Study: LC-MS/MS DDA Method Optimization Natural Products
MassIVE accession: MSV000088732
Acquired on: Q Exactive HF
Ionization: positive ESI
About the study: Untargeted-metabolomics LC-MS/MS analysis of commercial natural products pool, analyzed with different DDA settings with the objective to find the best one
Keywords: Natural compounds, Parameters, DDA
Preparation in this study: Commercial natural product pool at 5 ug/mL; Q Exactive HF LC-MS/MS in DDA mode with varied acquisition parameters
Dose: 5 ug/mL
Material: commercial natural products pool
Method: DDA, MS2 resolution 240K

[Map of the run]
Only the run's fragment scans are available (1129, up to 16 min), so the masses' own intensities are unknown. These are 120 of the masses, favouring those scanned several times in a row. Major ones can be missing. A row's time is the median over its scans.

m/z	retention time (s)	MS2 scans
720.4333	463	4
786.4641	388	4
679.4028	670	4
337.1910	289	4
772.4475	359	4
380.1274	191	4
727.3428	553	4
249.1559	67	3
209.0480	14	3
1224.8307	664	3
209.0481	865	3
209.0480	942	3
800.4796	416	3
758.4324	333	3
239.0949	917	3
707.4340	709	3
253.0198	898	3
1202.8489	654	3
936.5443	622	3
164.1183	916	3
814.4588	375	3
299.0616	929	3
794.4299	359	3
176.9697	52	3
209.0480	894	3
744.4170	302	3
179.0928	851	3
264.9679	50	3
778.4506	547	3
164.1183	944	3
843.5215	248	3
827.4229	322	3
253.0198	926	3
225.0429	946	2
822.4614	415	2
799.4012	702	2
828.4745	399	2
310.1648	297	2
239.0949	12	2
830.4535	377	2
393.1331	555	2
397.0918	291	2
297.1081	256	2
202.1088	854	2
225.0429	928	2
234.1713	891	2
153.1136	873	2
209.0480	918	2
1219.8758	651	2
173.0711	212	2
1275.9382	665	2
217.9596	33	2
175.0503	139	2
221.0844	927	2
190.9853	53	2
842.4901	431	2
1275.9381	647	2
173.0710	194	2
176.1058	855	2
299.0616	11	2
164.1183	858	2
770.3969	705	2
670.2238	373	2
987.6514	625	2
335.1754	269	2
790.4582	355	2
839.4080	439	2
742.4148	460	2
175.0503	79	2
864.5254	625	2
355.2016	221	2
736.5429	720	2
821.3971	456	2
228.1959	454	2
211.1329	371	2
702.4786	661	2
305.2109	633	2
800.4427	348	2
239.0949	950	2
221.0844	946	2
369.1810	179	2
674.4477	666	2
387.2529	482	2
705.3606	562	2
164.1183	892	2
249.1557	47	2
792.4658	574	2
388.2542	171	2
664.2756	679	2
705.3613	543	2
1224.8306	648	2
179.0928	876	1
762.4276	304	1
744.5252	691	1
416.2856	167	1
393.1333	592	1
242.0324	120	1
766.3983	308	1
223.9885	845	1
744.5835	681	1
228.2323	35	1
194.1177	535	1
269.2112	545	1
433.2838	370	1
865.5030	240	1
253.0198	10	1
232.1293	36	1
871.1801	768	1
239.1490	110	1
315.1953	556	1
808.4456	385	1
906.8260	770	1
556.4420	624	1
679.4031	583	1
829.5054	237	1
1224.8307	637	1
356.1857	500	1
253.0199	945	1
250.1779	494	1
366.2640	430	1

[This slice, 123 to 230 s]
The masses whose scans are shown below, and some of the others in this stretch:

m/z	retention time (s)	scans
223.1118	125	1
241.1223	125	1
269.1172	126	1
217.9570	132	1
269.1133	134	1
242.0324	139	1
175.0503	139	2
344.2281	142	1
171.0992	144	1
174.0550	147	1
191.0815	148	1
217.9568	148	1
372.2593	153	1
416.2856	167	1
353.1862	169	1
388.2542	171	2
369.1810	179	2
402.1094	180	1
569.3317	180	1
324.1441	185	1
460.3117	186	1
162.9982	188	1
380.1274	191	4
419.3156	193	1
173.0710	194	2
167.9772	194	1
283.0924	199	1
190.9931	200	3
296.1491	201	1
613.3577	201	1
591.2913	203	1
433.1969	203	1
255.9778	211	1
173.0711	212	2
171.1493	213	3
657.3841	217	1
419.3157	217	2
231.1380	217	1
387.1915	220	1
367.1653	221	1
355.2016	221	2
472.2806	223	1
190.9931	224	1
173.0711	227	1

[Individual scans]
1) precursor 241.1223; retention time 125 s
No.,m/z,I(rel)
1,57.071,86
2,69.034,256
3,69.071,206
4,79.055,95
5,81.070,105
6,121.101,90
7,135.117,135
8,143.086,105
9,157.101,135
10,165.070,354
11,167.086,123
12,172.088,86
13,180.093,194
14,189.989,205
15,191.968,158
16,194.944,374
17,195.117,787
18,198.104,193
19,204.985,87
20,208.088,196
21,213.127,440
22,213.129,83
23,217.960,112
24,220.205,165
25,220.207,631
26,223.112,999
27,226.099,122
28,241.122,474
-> Ion C16H17O2+, likely [M+H]+ of C16H16O2; structure open.
Peak formulas, by exact mass: 241.122: C16H17O2+ precursor; 226.099: C15H14O2+•; 223.112: C16H15O+ (loss of H2O); 213.127: C15H17O+ (loss of CO); 208.088: C15H12O+•; 198.104: C14H14O+•; 195.117: C15H15+ (loss of CH2O2); 180.093: C14H12+•; 167.086: C13H11+ (loss of C3H6O2); 165.070: C13H9+ (loss of C3H8O2); 157.101: C12H13+ (loss of C4H4O2); 143.086: C11H11+ (loss of C5H6O2); 121.101: C9H13+ (loss of C7H4O2); 81.070: C6H9+ (loss of C10H8O2); 79.055: C6H7+ (loss of C10H10O2); 69.071: C5H9+ (loss of C11H8O2); 69.034: C4H5O+ (loss of C12H12O); 57.071: C4H9+ (loss of C12H8O2)

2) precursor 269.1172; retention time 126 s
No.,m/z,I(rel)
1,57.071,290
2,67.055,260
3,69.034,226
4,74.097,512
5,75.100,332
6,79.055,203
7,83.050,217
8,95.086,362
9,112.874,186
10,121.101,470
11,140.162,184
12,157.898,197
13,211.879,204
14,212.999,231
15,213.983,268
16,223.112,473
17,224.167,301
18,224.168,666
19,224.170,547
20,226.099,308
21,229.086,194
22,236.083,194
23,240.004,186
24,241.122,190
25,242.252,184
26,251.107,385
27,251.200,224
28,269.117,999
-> Best ion formula, uncertain: C17H17O3+.

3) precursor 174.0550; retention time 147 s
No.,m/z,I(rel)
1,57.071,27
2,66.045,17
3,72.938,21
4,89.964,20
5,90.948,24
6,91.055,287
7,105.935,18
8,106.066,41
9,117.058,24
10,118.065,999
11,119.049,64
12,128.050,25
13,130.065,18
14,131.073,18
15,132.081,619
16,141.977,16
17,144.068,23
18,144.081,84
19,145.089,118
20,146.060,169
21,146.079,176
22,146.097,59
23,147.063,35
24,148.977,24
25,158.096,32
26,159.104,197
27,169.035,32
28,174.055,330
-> Best ion formula, uncertain: C10H8NO2+. Another ion of the same compound would help confirm this.
Peak formulas, by exact mass: 174.055: C10H8NO2+ precursor; 146.060: C9H8NO+ (loss of CO); 119.049: C8H7O+ (loss of C2HNO); 118.065: C8H8N+ (loss of C2O2); 91.055: C7H7+ (loss of C3HNO2)

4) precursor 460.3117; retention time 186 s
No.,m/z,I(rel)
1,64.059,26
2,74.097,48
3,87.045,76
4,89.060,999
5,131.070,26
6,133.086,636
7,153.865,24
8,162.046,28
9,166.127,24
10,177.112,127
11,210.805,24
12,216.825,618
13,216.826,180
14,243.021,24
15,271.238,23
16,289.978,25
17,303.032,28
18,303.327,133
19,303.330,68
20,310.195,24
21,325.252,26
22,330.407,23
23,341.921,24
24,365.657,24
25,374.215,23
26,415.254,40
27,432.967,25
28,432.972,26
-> Ion C20H46NO10+, likely [M+NH4]+ of C20H42O10; structure open. A better scan would help confirm this.
Chance of each structure for C20H42O10 [M+NH4]+: PEG-10EO, CCOCCOCCOCCOCCOCCOCCOCCOCCOCCO 44%; other 56%
Peak formulas, by exact mass: 415.254: C18H39O10+ (loss of C2H7N); 177.112: C8H17O4+; 133.086: C6H13O3+; 89.060: C4H9O2+; 87.045: C4H7O2+

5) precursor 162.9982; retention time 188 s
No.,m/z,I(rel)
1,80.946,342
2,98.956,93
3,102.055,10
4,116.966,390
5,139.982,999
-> Reads as inorganic or metal-containing ion.

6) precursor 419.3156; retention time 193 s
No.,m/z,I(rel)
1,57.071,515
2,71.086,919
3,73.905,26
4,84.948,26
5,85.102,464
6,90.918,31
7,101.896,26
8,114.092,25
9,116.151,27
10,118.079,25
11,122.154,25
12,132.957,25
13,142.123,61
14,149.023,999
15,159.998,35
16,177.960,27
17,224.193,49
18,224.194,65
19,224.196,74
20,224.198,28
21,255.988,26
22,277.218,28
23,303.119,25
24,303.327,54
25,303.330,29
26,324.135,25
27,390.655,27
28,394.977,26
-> Ion C26H43O4+, likely [M+H]+ of C26H42O4; structure open. Likely class: Benzene and substituted derivatives.
Peak formulas, by exact mass: 149.023: C8H5O3+; 85.102: C6H13+; 71.086: C5H11+; 57.071: C4H9+

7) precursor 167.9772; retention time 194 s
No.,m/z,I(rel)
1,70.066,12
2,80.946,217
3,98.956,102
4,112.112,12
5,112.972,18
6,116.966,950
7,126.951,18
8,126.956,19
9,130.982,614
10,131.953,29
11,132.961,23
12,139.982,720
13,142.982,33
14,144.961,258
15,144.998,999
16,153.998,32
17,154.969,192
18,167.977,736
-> Reads as inorganic or metal-containing ion.

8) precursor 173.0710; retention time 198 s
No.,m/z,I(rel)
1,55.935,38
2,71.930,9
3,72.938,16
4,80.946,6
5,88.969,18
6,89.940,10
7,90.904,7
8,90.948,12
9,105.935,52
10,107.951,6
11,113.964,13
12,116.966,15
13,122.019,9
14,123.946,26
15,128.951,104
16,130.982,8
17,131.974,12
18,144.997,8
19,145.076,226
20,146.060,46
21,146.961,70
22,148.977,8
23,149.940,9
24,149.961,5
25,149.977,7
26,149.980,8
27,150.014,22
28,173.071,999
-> Best ion formula, uncertain: C10H9N2O+. This spectrum alone may not be enough to confirm it.

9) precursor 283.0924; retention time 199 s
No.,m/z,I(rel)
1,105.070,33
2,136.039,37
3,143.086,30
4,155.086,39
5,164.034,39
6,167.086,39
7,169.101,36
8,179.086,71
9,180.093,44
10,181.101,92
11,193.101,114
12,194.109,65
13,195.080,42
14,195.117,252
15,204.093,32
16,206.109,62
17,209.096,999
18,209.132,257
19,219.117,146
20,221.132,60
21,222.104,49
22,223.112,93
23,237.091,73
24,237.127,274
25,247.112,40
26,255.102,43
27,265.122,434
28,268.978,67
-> The ion is C12H15N2O6+. A better scan would help confirm this. Some main peaks are unassigned, so the spectrum may be mixed.

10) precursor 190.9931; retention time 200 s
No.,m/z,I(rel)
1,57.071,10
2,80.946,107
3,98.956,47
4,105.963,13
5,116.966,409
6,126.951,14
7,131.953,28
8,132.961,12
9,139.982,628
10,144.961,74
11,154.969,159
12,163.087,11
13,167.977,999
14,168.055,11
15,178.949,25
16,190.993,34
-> Reads as inorganic or metal-containing ion.

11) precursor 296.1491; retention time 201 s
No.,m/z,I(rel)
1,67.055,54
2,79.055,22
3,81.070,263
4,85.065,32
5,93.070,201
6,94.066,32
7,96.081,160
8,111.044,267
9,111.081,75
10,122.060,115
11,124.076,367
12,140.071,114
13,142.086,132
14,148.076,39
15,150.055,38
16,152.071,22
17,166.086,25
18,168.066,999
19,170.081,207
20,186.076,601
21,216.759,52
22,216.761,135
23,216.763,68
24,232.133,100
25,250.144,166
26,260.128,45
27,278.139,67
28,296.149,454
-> Ion C15H22NO5+, likely [M+H]+ of C15H21NO5; structure open.
Chance of each structure for C15H21NO5 [M+H]+: CC12OCCC1C(=O)NC2(C(=O)O)C(O)C1C=CCCC1 17%; CC12OC(=O)C1(C(O)C1C=CCCC1)NC(=O)C2CCO 13%; other 70%
Peak formulas, by exact mass: 296.149: C15H22NO5+ precursor; 278.139: C15H20NO4+ (loss of H2O); 260.128: C15H18NO3+ (loss of 2 H2O); 250.144: C14H20NO3+ (loss of CH2O2); 232.133: C14H18NO2+ (loss of CH2O2 + H2O); 186.076: C8H12NO4+ (loss of C7H10O); 170.081: C8H12NO3+ (loss of C7H10O2); 168.066: C8H10NO3+ (loss of C7H12O2); 142.086: C7H12NO2+ (loss of C8H10O3); 140.071: C7H10NO2+ (loss of C8H12O3); 124.076: C7H10NO+ (loss of C8H12O4); 122.060: C7H8NO+ (loss of C8H14O4); 111.081: C7H11O+ (loss of C8H11NO4); 111.044: C6H7O2+ (loss of C9H15NO3); 96.081: C6H10N+; 93.070: C7H9+; 81.070: C6H9+; 67.055: C5H7+

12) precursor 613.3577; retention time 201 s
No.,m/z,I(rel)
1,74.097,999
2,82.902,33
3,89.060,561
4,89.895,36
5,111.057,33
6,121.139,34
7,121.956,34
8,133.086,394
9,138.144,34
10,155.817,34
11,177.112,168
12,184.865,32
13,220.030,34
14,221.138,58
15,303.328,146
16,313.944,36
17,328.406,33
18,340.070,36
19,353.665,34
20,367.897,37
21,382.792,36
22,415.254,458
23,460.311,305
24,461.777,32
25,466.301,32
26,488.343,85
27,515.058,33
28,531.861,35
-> Fragments with one fitting formula: 133.086 C6H13O3+, 89.060 C4H9O2+. Possible markers: 133.086 (polyethylene glycol unit), 89.060 (polyethylene glycol unit). Formula: undetermined. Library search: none.

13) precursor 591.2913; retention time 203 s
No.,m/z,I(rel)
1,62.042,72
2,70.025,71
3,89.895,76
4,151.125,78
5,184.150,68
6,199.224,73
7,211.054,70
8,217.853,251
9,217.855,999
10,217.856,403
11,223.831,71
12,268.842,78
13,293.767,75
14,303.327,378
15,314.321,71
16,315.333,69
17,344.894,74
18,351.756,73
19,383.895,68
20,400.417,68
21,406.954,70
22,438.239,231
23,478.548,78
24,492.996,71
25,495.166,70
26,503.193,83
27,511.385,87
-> The ion is C30H43N2O10+. A better scan would help confirm this. Some main peaks are unassigned, so the spectrum may be mixed.

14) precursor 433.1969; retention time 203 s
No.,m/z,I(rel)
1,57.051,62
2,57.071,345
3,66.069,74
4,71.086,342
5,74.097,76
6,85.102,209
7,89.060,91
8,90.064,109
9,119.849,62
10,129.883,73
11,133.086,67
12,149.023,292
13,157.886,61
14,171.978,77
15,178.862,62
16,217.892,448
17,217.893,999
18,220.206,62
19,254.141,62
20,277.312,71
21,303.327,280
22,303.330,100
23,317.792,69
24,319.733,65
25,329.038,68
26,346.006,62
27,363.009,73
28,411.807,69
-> The ion is C22H29N2O7+. A better scan would help confirm this. Some main peaks are unassigned, so the spectrum may be mixed.

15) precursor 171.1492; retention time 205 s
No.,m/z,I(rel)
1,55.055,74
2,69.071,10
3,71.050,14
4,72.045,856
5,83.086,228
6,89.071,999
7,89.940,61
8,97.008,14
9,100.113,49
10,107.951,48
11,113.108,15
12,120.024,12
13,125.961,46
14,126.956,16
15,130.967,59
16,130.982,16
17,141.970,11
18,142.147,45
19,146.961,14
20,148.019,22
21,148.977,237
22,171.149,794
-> Ion C9H19N2O+, likely [M+H]+ of C9H18N2O; structure open.
Chance of each structure for C9H18N2O [M+H]+: 3-Cyclohexyl-1,1-dimethylurea, CN(C)C(=O)NC1CCCCC1 14%; other 86%
Peak formulas, by exact mass: 171.149: C9H19N2O+ precursor; 100.113: C6H14N+ (loss of C3H5NO); 89.071: C3H9N2O+ (loss of C6H10); 83.086: C6H11+ (loss of C3H8N2O); 72.045: C3H6NO+ (loss of C6H13N); 55.055: C4H7+ (loss of C5H12N2O)

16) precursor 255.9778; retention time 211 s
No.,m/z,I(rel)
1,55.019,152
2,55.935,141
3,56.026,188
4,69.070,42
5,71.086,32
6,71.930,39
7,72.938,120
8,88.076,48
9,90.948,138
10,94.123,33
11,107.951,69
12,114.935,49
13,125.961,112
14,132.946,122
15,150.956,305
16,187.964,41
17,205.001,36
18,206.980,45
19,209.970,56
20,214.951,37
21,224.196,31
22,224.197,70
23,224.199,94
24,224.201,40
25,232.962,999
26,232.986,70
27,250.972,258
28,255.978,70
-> Reads as inorganic or metal-containing ion.

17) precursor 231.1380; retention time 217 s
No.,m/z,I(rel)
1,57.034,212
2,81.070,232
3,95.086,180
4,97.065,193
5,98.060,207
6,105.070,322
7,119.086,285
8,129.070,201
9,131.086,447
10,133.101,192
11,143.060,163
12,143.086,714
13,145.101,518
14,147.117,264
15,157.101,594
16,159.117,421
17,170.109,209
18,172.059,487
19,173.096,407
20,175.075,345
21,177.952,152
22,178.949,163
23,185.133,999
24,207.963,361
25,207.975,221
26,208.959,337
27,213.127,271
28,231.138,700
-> The ion is C15H19O2+.
Peak formulas, by exact mass: 231.138: C15H19O2+ precursor; 213.127: C15H17O+ (loss of H2O); 185.133: C14H17+ (loss of CH2O2); 175.075: C11H11O2+ (loss of C4H8); 173.096: C12H13O+ (loss of C3H6O); 170.109: C13H14+•; 159.117: C12H15+ (loss of C3H4O2); 157.101: C12H13+ (loss of C3H6O2); 147.117: C11H15+ (loss of C4H4O2); 145.101: C11H13+ (loss of C4H6O2); 143.086: C11H11+ (loss of C4H8O2); 133.101: C10H13+ (loss of C5H6O2); 131.086: C10H11+ (loss of C5H8O2); 129.070: C10H9+ (loss of C5H10O2); 119.086: C9H11+ (loss of C6H8O2); 105.070: C8H9+ (loss of C7H10O2); 97.065: C6H9O+ (loss of C9H10O); 95.086: C7H11+ (loss of C8H8O2); 81.070: C6H9+ (loss of C9H10O2); 57.034: C3H5O+ (loss of C12H14O)

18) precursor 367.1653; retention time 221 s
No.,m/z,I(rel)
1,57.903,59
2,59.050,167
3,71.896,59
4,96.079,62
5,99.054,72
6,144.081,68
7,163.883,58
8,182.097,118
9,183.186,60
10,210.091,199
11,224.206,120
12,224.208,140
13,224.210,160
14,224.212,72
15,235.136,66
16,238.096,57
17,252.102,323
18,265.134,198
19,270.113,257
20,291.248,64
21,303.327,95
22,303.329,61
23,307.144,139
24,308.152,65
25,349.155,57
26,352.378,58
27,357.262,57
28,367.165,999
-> Best ion formula, uncertain: C21H23N2O4+.

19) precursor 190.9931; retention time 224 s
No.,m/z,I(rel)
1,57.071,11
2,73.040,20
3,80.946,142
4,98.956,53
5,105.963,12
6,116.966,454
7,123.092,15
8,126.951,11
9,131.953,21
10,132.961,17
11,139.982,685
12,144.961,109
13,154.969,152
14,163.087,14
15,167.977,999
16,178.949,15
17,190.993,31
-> Reads as inorganic or metal-containing ion.

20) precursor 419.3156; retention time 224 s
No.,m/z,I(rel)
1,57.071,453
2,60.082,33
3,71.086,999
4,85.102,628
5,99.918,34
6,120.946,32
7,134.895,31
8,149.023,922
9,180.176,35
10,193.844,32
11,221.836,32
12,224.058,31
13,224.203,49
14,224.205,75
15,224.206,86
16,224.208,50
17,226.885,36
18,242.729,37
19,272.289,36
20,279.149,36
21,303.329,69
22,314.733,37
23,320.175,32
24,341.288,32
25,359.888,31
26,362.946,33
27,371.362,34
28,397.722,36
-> Ion C26H43O4+, likely [M+H]+ of C26H42O4; structure open. Likely class: Benzene and substituted derivatives.
Peak formulas, by exact mass: 149.023: C8H5O3+; 85.102: C6H13+; 71.086: C5H11+; 57.071: C4H9+

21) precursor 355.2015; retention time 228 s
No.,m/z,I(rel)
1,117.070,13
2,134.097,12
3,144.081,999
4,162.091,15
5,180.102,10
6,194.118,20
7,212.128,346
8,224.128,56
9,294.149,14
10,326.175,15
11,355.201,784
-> [M+H]+, C21H26N2O3, C1CN2CC3CCC(O)C(C(=O)OC)C3CC2c2[nH]c3ccccc3c21, Yohimbine [level 2].
Peak formulas, by exact mass: 355.201: C21H27N2O3+ precursor; 326.175: C20H24NO3+ (loss of CH3N); 294.149: C19H20NO2+ (loss of C2H7NO); 224.128: C12H18NO3+ (loss of C9H9N); 212.128: C11H18NO3+ (loss of C10H9N); 194.118: C11H16NO2+ (loss of C10H11NO); 180.102: C10H14NO2+ (loss of C11H13NO); 162.091: C10H12NO+ (loss of C11H15NO2); 144.081: C10H10N+; 134.097: C9H12N+; 117.070: C9H9+

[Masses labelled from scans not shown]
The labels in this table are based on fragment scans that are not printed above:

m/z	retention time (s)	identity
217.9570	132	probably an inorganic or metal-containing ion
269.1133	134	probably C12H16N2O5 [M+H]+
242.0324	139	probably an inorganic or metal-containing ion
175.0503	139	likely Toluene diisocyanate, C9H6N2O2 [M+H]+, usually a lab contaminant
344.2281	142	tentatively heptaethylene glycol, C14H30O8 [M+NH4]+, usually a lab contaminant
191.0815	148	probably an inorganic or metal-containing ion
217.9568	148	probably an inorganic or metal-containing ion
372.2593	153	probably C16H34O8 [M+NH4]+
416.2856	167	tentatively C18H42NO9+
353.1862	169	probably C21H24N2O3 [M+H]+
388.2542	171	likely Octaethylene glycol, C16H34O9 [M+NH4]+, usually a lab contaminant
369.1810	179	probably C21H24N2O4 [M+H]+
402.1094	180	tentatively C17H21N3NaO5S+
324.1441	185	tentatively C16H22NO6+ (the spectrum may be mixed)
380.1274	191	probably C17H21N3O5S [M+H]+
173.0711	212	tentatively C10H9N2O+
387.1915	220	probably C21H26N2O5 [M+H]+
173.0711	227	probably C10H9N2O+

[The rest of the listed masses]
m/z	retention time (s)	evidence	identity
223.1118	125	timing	probably [M+H-H2O]+ of the molecule that gives 241.1223 (C16H16O2)
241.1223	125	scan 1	probably C16H16O2 [M+H]+
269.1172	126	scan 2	tentatively C17H17O3+
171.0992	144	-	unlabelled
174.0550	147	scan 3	tentatively C10H8NO2+
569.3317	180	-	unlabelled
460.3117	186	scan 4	probably C20H42O10 [M+NH4]+
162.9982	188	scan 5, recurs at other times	probably an inorganic or metal-containing ion (perhaps background, or a peak's tail)
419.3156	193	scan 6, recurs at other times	probably C26H42O4 [M+H]+ (perhaps background, or a peak's tail)
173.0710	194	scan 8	tentatively C10H9N2O+
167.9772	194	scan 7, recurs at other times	probably an inorganic or metal-containing ion (perhaps background, or a peak's tail)
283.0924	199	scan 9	probably C12H15N2O6+ (the spectrum may be mixed)
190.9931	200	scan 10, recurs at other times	probably an inorganic or metal-containing ion (perhaps background, or a peak's tail)
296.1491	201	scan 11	probably C15H21NO5 [M+H]+
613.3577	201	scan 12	unlabelled
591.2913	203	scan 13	probably C30H43N2O10+ (the spectrum may be mixed)
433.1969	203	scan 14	probably C22H29N2O7+ (the spectrum may be mixed)
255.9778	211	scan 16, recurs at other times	probably an inorganic or metal-containing ion (perhaps background, or a peak's tail)
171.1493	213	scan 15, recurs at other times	probably C9H18N2O [M+H]+ (perhaps background, or a peak's tail)
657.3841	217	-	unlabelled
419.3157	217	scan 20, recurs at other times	probably C26H42O4 [M+H]+ (perhaps background, or a peak's tail)
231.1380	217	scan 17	C15H19O2+
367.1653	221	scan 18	tentatively C21H23N2O4+
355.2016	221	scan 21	putatively Yohimbine, C21H26N2O3 [M+H]+
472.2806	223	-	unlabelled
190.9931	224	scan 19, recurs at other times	probably an inorganic or metal-containing ion (perhaps background, or a peak's tail)

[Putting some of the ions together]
- At 125 s, 2 masses probably come from one molecule, C16H16O2: 241.1223 [M+H]+ and 223.1118 [M+H-H2O]+.